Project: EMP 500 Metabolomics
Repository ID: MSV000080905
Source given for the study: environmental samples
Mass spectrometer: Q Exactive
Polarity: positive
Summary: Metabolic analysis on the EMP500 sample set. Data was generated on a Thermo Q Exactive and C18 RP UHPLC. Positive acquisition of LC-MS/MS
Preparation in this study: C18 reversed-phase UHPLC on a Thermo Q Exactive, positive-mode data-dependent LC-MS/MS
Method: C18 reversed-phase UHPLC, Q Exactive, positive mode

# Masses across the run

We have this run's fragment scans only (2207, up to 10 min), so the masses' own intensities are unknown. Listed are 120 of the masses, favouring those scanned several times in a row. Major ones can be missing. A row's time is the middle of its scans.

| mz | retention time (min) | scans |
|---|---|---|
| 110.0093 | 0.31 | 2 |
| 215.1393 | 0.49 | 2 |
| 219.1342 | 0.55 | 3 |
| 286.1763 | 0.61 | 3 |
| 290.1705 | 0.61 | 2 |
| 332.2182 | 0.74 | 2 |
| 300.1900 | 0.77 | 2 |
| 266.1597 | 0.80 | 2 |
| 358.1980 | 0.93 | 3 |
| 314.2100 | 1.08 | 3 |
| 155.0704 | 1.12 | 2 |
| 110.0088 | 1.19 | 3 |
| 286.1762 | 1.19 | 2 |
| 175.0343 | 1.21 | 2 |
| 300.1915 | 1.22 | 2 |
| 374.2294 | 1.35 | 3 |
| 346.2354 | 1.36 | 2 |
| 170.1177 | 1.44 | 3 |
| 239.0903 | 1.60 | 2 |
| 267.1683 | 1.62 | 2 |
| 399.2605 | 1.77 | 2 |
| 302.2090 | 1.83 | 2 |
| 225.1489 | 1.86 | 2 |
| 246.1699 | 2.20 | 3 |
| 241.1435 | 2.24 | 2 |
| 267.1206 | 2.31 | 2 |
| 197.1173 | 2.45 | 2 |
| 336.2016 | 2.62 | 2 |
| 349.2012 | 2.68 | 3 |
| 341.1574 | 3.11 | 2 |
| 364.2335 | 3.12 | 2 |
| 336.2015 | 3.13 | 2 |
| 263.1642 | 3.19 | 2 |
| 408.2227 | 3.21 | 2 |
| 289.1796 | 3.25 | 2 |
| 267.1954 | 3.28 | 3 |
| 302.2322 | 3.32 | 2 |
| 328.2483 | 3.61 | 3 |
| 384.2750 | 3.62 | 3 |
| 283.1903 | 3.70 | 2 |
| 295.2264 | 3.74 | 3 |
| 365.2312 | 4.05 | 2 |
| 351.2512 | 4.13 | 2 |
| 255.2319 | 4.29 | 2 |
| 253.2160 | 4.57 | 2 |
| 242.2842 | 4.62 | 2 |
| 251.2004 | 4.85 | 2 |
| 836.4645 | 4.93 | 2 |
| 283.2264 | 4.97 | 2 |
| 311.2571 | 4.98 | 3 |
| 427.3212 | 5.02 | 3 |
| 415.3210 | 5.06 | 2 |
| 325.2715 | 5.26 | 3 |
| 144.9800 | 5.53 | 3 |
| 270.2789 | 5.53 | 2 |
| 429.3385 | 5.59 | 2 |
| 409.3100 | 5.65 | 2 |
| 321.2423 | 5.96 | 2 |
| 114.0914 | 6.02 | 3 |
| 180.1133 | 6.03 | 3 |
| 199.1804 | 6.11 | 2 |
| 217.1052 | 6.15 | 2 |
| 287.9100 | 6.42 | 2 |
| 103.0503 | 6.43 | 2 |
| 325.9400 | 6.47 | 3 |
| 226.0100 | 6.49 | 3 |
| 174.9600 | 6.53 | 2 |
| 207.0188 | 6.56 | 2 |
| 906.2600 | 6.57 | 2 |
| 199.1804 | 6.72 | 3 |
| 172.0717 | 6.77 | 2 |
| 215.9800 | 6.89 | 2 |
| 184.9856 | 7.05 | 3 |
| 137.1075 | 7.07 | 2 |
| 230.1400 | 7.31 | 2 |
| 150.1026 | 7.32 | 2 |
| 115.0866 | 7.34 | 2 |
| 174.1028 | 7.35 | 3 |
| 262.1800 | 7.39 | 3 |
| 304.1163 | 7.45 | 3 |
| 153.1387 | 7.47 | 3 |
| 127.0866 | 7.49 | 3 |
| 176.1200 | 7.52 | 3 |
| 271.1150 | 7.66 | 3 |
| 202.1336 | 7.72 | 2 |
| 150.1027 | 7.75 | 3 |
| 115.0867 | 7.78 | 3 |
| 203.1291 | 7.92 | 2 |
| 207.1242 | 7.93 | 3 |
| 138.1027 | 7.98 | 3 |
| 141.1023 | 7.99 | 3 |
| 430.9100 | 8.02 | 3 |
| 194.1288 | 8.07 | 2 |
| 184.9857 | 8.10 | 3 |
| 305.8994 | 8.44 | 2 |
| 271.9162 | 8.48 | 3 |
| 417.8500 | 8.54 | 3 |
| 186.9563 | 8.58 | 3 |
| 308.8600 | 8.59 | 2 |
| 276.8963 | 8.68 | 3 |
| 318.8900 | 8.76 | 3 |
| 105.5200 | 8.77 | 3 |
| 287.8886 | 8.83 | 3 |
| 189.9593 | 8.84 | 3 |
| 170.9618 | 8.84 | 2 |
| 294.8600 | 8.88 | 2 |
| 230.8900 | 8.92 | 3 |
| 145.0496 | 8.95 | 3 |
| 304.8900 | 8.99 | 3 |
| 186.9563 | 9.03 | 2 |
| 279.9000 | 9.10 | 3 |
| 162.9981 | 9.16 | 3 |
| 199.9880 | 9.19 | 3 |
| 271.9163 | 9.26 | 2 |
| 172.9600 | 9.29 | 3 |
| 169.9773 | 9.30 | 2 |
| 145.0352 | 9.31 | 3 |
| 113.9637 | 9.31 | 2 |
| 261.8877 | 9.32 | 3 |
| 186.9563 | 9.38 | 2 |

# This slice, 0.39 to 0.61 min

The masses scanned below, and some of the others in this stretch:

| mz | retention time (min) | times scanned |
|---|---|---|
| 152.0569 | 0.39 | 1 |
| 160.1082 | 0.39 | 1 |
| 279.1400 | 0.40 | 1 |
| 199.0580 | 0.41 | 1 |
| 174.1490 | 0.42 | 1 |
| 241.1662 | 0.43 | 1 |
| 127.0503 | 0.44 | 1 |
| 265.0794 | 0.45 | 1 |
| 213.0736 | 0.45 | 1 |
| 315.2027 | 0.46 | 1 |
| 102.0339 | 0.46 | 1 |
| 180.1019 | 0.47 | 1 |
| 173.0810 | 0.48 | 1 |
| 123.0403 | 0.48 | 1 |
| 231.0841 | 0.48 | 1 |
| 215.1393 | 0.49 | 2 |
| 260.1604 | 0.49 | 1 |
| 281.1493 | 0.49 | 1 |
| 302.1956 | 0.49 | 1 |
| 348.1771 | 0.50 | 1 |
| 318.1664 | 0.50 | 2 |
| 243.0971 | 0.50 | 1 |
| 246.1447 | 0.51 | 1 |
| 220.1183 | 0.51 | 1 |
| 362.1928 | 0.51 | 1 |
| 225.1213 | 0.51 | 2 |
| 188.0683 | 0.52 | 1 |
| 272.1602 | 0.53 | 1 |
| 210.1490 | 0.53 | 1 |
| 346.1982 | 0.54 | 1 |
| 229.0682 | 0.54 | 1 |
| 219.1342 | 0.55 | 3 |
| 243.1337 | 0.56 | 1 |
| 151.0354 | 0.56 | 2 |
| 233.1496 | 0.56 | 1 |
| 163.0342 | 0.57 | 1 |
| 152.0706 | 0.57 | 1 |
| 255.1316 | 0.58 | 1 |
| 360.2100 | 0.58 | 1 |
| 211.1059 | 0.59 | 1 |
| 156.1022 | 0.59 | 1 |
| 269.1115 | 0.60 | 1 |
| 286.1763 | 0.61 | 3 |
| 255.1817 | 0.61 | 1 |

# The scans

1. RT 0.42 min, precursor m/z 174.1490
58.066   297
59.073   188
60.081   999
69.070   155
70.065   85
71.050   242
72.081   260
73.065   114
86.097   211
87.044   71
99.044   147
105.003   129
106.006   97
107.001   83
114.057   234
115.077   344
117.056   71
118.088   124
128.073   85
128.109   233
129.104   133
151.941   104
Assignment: Fragments with one fitting formula: 87.044 C4H7O2+, 86.097 C5H12N+, 72.081 C4H10N+, 70.065 C4H8N+, 69.070 C5H9+, 60.081 C3H10N+, 58.066 C3H8N+. Possible markers: 86.097 (leucine or isoleucine immonium).

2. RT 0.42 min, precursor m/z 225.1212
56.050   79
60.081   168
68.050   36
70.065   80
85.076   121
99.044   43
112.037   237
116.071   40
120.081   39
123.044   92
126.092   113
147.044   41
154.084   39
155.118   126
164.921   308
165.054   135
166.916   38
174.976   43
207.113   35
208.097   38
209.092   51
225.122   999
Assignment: Ion formula probably C9H18N2NaO3+. Another ion of the same compound would help confirm this. Confidence 0.84.
Annotated peaks: 225.122 C9H18N2NaO3+ (precursor) | 155.118 C8H15N2O+ (loss of CH3NaO2) | 154.084 C6H13NNaO2+ (loss of C3H5NO) | 126.092 C7H12NO+ (loss of C2H6NNaO2) | 123.044 C7H7O2+ | 120.081 C8H10N+ | 116.071 C5H10NO2+ | 112.037 C3H7NNaO2+ | 99.044 C5H7O2+ | 85.076 C4H9N2+ | 70.065 C4H8N+ | 68.050 C4H6N+ | 60.081 C3H10N+ | 56.050 C3H6N+

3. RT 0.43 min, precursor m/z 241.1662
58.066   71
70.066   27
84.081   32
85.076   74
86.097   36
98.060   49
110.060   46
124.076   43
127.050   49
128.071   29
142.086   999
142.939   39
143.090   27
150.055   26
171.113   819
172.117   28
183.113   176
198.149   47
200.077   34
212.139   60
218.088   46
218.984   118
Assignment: Fragments with one fitting formula: 85.076 C4H9N2+, 58.066 C3H8N+. Formula candidates: C11H21N4O2+ 0.17.

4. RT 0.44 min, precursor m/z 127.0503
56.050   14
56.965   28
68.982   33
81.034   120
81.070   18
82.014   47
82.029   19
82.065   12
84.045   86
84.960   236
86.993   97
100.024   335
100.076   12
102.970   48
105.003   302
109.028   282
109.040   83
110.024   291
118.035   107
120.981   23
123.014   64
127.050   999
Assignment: [M+H]+ of C5H6N2O2, probably Thymine, Cc1cnc(O)nc1O.

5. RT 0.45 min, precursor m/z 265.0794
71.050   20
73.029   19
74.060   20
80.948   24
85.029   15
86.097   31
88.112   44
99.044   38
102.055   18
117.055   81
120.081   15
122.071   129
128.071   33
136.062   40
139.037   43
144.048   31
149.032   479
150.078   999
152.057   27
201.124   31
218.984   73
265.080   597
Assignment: [M+Na]+ of C10H14N2O5, probably Thymidine, Cc1cn(C2CC(O)C(CO)O2)c(=O)[nH]c1=O. Confidence 0.80. Class: Pyrimidine nucleosides.
Ranked candidates for C10H14N2O5 [M+Na]+: Thymidine, Cc1cn(C2CC(O)C(CO)O2)c(=O)[nH]c1=O: 0.80 | not listed: 0.20
Annotated peaks: 265.080 C10H14N2NaO5+ (precursor) | 149.032 C5H6N2NaO2+ | 139.037 C5H8NaO3+ | 136.062 C4H10NO4+ | 117.055 C5H9O3+ (piece *C1CC(O)C(CO)O1)

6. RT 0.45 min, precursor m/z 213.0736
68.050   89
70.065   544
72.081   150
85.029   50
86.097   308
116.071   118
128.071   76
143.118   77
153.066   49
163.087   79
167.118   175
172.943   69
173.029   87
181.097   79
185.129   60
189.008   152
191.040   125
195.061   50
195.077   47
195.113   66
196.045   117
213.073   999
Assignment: Fragments with one fitting formula: 85.029 C4H5O2+, 70.065 C4H8N+, 68.050 C4H6N+. Possible markers: 70.065 (proline immonium).

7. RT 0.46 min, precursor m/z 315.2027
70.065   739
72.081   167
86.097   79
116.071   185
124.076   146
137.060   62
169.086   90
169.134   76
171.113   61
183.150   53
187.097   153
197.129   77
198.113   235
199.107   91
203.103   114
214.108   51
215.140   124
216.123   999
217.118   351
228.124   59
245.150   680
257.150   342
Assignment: Likely formula C14H26N4O4 ([M+H]+, ion C14H27N4O4+). Confidence 0.84.
Annotated peaks: 257.150 C12H21N2O4+ (loss of C2H6N2) | 245.150 C11H21N2O4+ (loss of C3H6N2) | 228.124 C11H18NO4+ (loss of C3H9N3) | 217.118 C9H17N2O4+ (loss of C5H10N2) | 216.123 C10H18NO4+ (loss of C4H9N3) | 215.140 C10H19N2O3+ | 214.108 C10H16NO4+ | 203.103 C8H15N2O4+ | 199.107 C9H15N2O3+ | 198.113 C10H16NO3+ | 197.129 C10H17N2O2+ | 187.097 C9H15O4+ | 183.150 C10H19N2O+ | 171.113 C8H15N2O2+ | 169.134 C9H17N2O+ | 169.086 C9H13O3+ | 137.060 C8H9O2+ | 124.076 C7H10NO+ | 116.071 C5H10NO2+ | 86.097 C5H12N+ | 72.081 C4H10N+ | 70.065 C4H8N+

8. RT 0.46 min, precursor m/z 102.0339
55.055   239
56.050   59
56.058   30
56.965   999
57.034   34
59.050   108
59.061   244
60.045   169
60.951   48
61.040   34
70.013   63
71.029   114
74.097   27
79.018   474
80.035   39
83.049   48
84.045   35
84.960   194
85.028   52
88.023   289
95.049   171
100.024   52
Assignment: No confident match or formula.

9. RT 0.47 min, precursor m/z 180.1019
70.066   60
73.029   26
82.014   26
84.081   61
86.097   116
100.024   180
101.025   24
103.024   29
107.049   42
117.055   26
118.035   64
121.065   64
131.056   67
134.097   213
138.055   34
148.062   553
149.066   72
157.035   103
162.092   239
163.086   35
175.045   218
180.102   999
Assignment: Likely formula C10H13NO2 ([M+H]+, ion C10H14NO2+).

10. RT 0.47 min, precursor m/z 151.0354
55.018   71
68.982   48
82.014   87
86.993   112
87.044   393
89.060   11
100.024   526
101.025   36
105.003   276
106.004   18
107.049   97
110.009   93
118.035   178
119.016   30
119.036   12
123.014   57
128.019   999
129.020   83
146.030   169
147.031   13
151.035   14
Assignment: Likely magnesium adduct ion: MgC5H7N2O2+. This scan alone may not settle the call. Confidence 0.77.

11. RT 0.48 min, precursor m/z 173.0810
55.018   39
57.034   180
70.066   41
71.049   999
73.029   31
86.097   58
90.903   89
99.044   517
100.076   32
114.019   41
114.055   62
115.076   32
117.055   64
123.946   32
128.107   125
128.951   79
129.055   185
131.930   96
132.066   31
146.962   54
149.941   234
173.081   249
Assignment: The ion is C8H13O4+. Confidence 0.99.
Ranked candidates for C8H14O5 [M+H-H2O]+: 2,3-dihydroxypropyl 5-oxopentanoate, O=CCCCC(=O)OCC(O)CO: 0.22 | 1,3-dihydroxypropan-2-yl 4-oxopentanoate, CC(=O)CCC(=O)OC(CO)CO: 0.03 | not listed: 0.75
Annotated peaks: 173.081 C8H13O4+ (precursor) | 129.055 C6H9O3+ (loss of C2H4O) | 117.055 C5H9O3+ (loss of C3H4O) | 99.044 C5H7O2+ (loss of C3H6O2) | 71.049 C4H7O+ | 57.034 C3H5O+

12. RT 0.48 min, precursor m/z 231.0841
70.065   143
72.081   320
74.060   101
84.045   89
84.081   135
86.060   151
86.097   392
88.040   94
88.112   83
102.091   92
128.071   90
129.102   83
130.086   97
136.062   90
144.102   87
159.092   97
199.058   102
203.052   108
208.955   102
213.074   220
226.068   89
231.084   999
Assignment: Mass differences fit H2O to 213.074, CH4O to 199.058. Fragments with one fitting formula: 159.092 C10H11N2+, 88.040 C3H6NO2+, 86.060 C4H8NO+, 84.081 C5H10N+, 84.045 C4H6NO+, 74.060 C3H8NO+, 72.081 C4H10N+, 70.065 C4H8N+. Possible markers: 159.092 (tryptophan immonium), 84.081 (lysine or pipecolate immonium), 84.045 (glutamate or glutamine fragment).

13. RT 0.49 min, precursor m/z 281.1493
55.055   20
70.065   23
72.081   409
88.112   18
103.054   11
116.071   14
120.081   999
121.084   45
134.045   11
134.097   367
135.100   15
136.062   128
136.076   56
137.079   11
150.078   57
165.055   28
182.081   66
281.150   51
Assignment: Likely formula C14H20N2O4 ([M+H]+, ion C14H21N2O4+). Confidence 0.98.
Ranked candidates for C14H20N2O4 [M+H]+: Val-Tyr, CC(C)C(N)C(=O)NC(Cc1ccc(O)cc1)C(=O)O: 0.11 | not listed: 0.89
Annotated peaks: 281.150 C14H21N2O4+ (precursor) | 182.081 C9H12NO3+ (loss of C5H9NO) | 136.076 C8H10NO+ | 134.097 C9H12N+ | 120.081 C8H10N+ | 72.081 C4H10N+

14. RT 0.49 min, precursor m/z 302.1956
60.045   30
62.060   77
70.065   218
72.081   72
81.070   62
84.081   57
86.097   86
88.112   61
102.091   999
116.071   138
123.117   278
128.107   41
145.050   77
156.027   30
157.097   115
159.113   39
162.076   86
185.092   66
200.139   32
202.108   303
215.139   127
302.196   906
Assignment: Likely formula C15H27NO5 ([M+H]+, ion C15H28NO5+). This scan alone may not settle the call. Confidence 0.89.
Annotated peaks: 302.196 C15H28NO5+ (precursor) | 202.108 C9H16NO4+ | 162.076 C6H12NO4+ | 145.050 C6H9O4+ | 128.107 C7H14NO+ | 123.117 C9H15+ | 116.071 C5H10NO2+ | 102.091 C5H12NO+ | 88.112 C5H14N+ | 86.097 C5H12N+ | 84.081 C5H10N+ | 81.070 C6H9+ | 72.081 C4H10N+ | 70.065 C4H8N+ | 62.060 C2H8NO+

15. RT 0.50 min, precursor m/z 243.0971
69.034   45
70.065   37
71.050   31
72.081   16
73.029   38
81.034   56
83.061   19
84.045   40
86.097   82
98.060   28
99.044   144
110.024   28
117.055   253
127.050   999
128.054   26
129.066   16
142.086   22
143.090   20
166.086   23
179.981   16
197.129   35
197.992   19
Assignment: Comes out with scan 5, and the two masses fit one molecule, C10H14N2O5, as [M+Na]+ there and [M+H]+ here. Putatively Thymidine (C10H14N2O5, [M+H]+): Cc1cn(C2CC(O)C(CO)O2)c(=O)[nH]c1=O.
Annotated peaks: 127.050 C5H7N2O2+ (piece *n1cc(C)c(=O)[nH]c1=O) | 117.055 C5H9O3+ (piece *C1CC(O)C(CO)O1) | 110.024 C5H4NO2+ | 99.044 C5H7O2+ | 84.045 C4H6NO+ | 81.034 C5H5O+ | 73.029 C3H5O2+ | 71.050 C4H7O+ | 69.034 C4H5O+

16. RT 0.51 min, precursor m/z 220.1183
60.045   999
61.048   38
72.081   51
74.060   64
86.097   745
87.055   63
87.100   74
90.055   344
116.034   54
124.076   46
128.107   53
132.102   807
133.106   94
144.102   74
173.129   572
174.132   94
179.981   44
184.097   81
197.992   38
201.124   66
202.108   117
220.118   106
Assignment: Tentatively pantothenic acid, CC(C)(CO)C(O)C(=O)NCCC(=O)O (C9H17NO5, [M+H]+). Confidence 0.59.
Ranked candidates for C9H17NO5 [M+H]+: pantothenic acid, CC(C)(CO)C(O)C(=O)NCCC(=O)O: 0.59 | not listed: 0.41
Annotated peaks: 220.118 C9H18NO5+ (precursor) | 202.108 C9H16NO4+ (loss of H2O) | 184.097 C9H14NO3+ (loss of 2 H2O) | 144.102 C7H14NO2+ (loss of C2H4O3) | 132.102 C6H14NO2+ (loss of C3H4O3) | 128.107 C7H14NO+ (loss of C2H4O4) | 124.076 C7H10NO+ | 116.034 C4H6NO3+ | 90.055 C3H8NO2+ | 86.097 C5H12N+ | 74.060 C3H8NO+ | 72.081 C4H10N+ | 60.045 C2H6NO+

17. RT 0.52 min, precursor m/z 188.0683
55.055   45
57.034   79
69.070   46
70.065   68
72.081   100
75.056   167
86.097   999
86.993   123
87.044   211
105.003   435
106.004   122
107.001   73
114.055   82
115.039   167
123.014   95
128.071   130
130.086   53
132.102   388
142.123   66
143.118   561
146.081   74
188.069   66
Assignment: Fragments with one fitting formula: 115.039 C5H7O3+, 114.055 C5H8NO2+, 87.044 C4H7O2+, 75.056 C2H7N2O+, 70.065 C4H8N+, 57.034 C3H5O+.

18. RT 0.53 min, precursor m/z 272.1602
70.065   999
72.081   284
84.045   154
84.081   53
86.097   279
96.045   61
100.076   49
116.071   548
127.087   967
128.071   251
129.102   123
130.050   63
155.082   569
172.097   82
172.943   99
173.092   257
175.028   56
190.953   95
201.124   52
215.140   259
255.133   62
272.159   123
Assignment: Likely formula C12H21N3O4 ([M+H]+, ion C12H22N3O4+). Confidence 0.95.
Ranked candidates for C12H21N3O4 [M+H]+: Gly-Pro-Val, CC(C)C(NC(=O)C1CCCN1C(=O)CN)C(=O)O: 0.14 | not listed: 0.86
Annotated peaks: 272.159 C12H22N3O4+ (precursor) | 255.133 C12H19N2O4+ (loss of NH3) | 215.140 C10H19N2O3+ (loss of C2H3NO) | 201.124 C9H17N2O3+ (loss of C3H5NO) | 173.092 C7H13N2O3+ (loss of C5H9NO) | 172.097 C8H14NO3+ | 155.082 C7H11N2O2+ | 130.050 C5H8NO3+ | 129.102 C6H13N2O+ | 128.071 C6H10NO2+ | 127.087 C6H11N2O+ | 116.071 C5H10NO2+ | 100.076 C5H10NO+ | 96.045 C5H6NO+ | 86.097 C5H12N+ | 84.081 C5H10N+ | 84.045 C4H6NO+ | 72.081 C4H10N+ | 70.065 C4H8N+

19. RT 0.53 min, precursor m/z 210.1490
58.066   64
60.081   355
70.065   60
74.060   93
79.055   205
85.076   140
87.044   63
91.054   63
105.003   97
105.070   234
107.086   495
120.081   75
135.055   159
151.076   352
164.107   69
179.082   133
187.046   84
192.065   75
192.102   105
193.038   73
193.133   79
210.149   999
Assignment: The ion is C12H20NO2+. Confidence 1.00.
Annotated peaks: 210.149 C12H20NO2+ (precursor) | 164.107 C10H14NO+ (loss of C2H6O) | 151.076 C9H11O2+ (loss of C3H9N) | 120.081 C8H10N+ (loss of C4H10O2) | 107.086 C8H11+ | 105.070 C8H9+ | 91.054 C7H7+ | 87.044 C4H7O2+ | 79.055 C6H7+ | 74.060 C3H8NO+ | 70.065 C4H8N+ | 60.081 C3H10N+ | 58.066 C3H8N+

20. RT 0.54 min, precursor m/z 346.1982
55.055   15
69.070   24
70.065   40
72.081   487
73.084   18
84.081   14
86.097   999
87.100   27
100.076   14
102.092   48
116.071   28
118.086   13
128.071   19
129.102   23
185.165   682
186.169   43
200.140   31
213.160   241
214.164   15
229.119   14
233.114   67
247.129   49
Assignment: Likely formula C15H27N3O6 ([M+H]+, ion C15H28N3O6+). Confidence 0.97. Class: Polypeptides.
Ranked candidates for C15H27N3O6 [M+H]+: Val-Leu-Asp, CC(C)CC(NC(=O)C(N)C(C)C)C(=O)NC(CC(=O)O)C(=O)O: 0.11 | Val-Ile-Asp, CCC(C)C(NC(=O)C(N)C(C)C)C(=O)NC(CC(=O)O)C(=O)O: 0.05 | Leu-Val-Asp, CC(C)CC(N)C(=O)NC(C(=O)NC(CC(=O)O)C(=O)O)C(C)C: 0.03 | not listed: 0.81
Annotated peaks: 247.129 C10H19N2O5+ (loss of C5H9NO) | 233.114 C9H17N2O5+ | 213.160 C11H21N2O2+ | 185.165 C10H21N2O+ | 102.092 C5H12NO+ | 86.097 C5H12N+ | 72.081 C4H10N+ | 70.065 C4H8N+

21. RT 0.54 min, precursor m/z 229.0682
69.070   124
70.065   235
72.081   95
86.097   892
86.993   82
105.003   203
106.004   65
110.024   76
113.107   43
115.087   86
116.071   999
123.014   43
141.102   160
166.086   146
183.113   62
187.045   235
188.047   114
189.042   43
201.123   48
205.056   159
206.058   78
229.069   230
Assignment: Fragments with one fitting formula: 110.024 C5H4NO2+, 70.065 C4H8N+, 69.070 C5H9+. Possible markers: 70.065 (proline immonium).

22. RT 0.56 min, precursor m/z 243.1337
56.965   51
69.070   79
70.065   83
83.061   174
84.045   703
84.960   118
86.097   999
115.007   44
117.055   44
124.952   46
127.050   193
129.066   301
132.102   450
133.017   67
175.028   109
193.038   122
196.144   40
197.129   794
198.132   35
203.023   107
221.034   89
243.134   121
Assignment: The ion is C11H19N2O4+. Confidence 1.00. Class: Carboxylic acids and derivatives.
Annotated peaks: 243.134 C11H19N2O4+ (precursor) | 197.129 C10H17N2O2+ (loss of CH2O2) | 132.102 C6H14NO2+ | 129.066 C5H9N2O2+ | 127.050 C5H7N2O2+ | 117.055 C5H9O3+ | 86.097 C5H12N+ | 84.045 C4H6NO+ | 83.061 C4H7N2+ | 70.065 C4H8N+ | 69.070 C5H9+

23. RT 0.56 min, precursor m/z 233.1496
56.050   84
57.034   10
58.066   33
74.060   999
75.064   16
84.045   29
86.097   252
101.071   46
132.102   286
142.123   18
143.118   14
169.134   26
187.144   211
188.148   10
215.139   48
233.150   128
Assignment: Likely formula C10H20N2O4 ([M+H]+, ion C10H21N2O4+). Confidence 0.99.
Annotated peaks: 233.150 C10H21N2O4+ (precursor) | 215.139 C10H19N2O3+ (loss of H2O) | 187.144 C9H19N2O2+ (loss of CH2O2) | 132.102 C6H14NO2+ | 101.071 C4H9N2O+ | 86.097 C5H12N+ | 74.060 C3H8NO+ | 56.050 C3H6N+

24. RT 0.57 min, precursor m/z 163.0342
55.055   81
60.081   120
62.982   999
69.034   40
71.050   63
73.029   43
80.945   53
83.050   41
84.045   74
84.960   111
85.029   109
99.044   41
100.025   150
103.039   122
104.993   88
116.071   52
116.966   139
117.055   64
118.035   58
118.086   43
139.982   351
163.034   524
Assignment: Reads as inorganic or metal-containing ion. This scan alone may not settle the call. Confidence 0.78.

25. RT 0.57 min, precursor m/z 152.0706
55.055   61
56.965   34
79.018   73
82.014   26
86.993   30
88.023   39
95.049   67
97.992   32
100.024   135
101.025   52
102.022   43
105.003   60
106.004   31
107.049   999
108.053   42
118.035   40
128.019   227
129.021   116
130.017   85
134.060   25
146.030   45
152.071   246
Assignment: The ion is C8H10NO2+. Confidence 0.99.
Annotated peaks: 152.071 C8H10NO2+ (precursor) | 107.049 C7H7O+ (loss of CH3NO) | 95.049 C6H7O+ (loss of C2H3NO) | 79.018 C5H3O+ (loss of C3H7NO) | 55.055 C4H7+ (loss of C4H3NO2)

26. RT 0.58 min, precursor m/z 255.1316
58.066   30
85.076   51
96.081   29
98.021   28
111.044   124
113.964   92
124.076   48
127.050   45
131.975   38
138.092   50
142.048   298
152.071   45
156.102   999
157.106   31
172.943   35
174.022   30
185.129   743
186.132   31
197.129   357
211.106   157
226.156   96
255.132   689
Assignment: Comes out with scan 23, and the two masses fit one molecule, C10H20N2O4, as [M+H]+ there and [M+Na]+ here. That would make the ion C10H20N2NaO4+.
Annotated peaks: 255.132 C10H20N2NaO4+ (precursor) | 211.106 C8H16N2NaO3+ (loss of C2H4O) | 197.129 C10H17N2O2+ | 185.129 C9H17N2O2+ (loss of CH3NaO2) | 156.102 C8H14NO2+ (loss of C2H6NNaO2) | 152.071 C8H10NO2+ | 142.048 C4H9NNaO3+ | 138.092 C8H12NO+ | 127.050 C5H7N2O2+ | 124.076 C7H10NO+ | 111.044 C6H7O2+ | 85.076 C4H9N2+

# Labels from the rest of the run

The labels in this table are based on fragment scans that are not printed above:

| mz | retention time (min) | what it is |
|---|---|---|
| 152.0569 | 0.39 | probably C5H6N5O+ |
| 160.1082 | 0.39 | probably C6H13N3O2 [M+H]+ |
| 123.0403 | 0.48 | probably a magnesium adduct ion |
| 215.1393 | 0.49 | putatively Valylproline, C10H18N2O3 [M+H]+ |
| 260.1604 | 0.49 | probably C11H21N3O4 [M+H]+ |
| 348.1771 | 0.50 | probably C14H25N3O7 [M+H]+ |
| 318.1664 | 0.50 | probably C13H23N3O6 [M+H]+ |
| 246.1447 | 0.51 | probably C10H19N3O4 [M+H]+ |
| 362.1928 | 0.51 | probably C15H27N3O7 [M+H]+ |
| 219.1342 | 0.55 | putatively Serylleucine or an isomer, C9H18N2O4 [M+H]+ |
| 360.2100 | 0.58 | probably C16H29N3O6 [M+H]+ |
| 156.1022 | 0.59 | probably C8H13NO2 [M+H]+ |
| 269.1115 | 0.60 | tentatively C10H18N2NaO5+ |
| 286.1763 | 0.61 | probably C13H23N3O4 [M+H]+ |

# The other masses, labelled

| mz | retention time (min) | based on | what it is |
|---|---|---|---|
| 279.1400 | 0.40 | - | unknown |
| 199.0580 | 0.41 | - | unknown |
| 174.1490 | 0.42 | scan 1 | unknown |
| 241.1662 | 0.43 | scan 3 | unknown |
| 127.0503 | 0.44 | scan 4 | likely Thymine, C5H6N2O2 [M+H]+ |
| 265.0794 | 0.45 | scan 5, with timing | probably [M+Na]+ of the molecule that gives 243.0971 (putatively Thymidine) |
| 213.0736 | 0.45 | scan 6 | unknown |
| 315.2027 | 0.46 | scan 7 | probably C14H26N4O4 [M+H]+ |
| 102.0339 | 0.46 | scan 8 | unknown |
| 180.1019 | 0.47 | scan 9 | probably C10H13NO2 [M+H]+ |
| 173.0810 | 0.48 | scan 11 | C8H13O4+ |
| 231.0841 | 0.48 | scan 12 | unknown |
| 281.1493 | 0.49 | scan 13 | probably C14H20N2O4 [M+H]+ |
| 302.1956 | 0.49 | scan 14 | probably C15H27NO5 [M+H]+ |
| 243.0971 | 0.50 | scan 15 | putatively Thymidine, C10H14N2O5 [M+H]+ |
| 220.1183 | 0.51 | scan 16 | tentatively pantothenic acid, C9H17NO5 [M+H]+ |
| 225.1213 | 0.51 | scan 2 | tentatively C9H18N2NaO3+ |
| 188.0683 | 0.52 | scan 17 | unknown |
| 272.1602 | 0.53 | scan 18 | probably C12H21N3O4 [M+H]+ |
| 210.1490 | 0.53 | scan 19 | C12H20NO2+ |
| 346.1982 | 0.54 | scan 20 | probably C15H27N3O6 [M+H]+ |
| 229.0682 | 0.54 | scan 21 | unknown |
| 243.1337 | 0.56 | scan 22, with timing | probably [M+H-NH3]+ of the molecule that gives 260.1604 (C11H21N3O4) |
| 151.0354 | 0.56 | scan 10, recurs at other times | probably a magnesium adduct ion (perhaps background, or a peak's tail) |
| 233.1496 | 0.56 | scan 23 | probably C10H20N2O4 [M+H]+ |
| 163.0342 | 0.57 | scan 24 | probably an inorganic or metal-containing ion |
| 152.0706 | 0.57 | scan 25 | C8H10NO2+ |
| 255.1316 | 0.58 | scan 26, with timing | probably [M+Na]+ of the molecule that gives 233.1496 (C10H20N2O4) |
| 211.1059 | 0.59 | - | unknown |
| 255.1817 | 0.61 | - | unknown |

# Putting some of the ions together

- At 0.49 min, 2 masses probably come from one molecule, C11H21N3O4: 260.1604 [M+H]+ and 243.1337 [M+H-NH3]+.
- At 0.50 min, 2 masses probably come from one molecule, putatively Thymidine (C10H14N2O5): 243.0971 [M+H]+ and 265.0794 [M+Na]+.
- At 0.56 min, 2 masses probably come from one molecule, C10H20N2O4: 233.1496 [M+H]+ and 255.1316 [M+Na]+.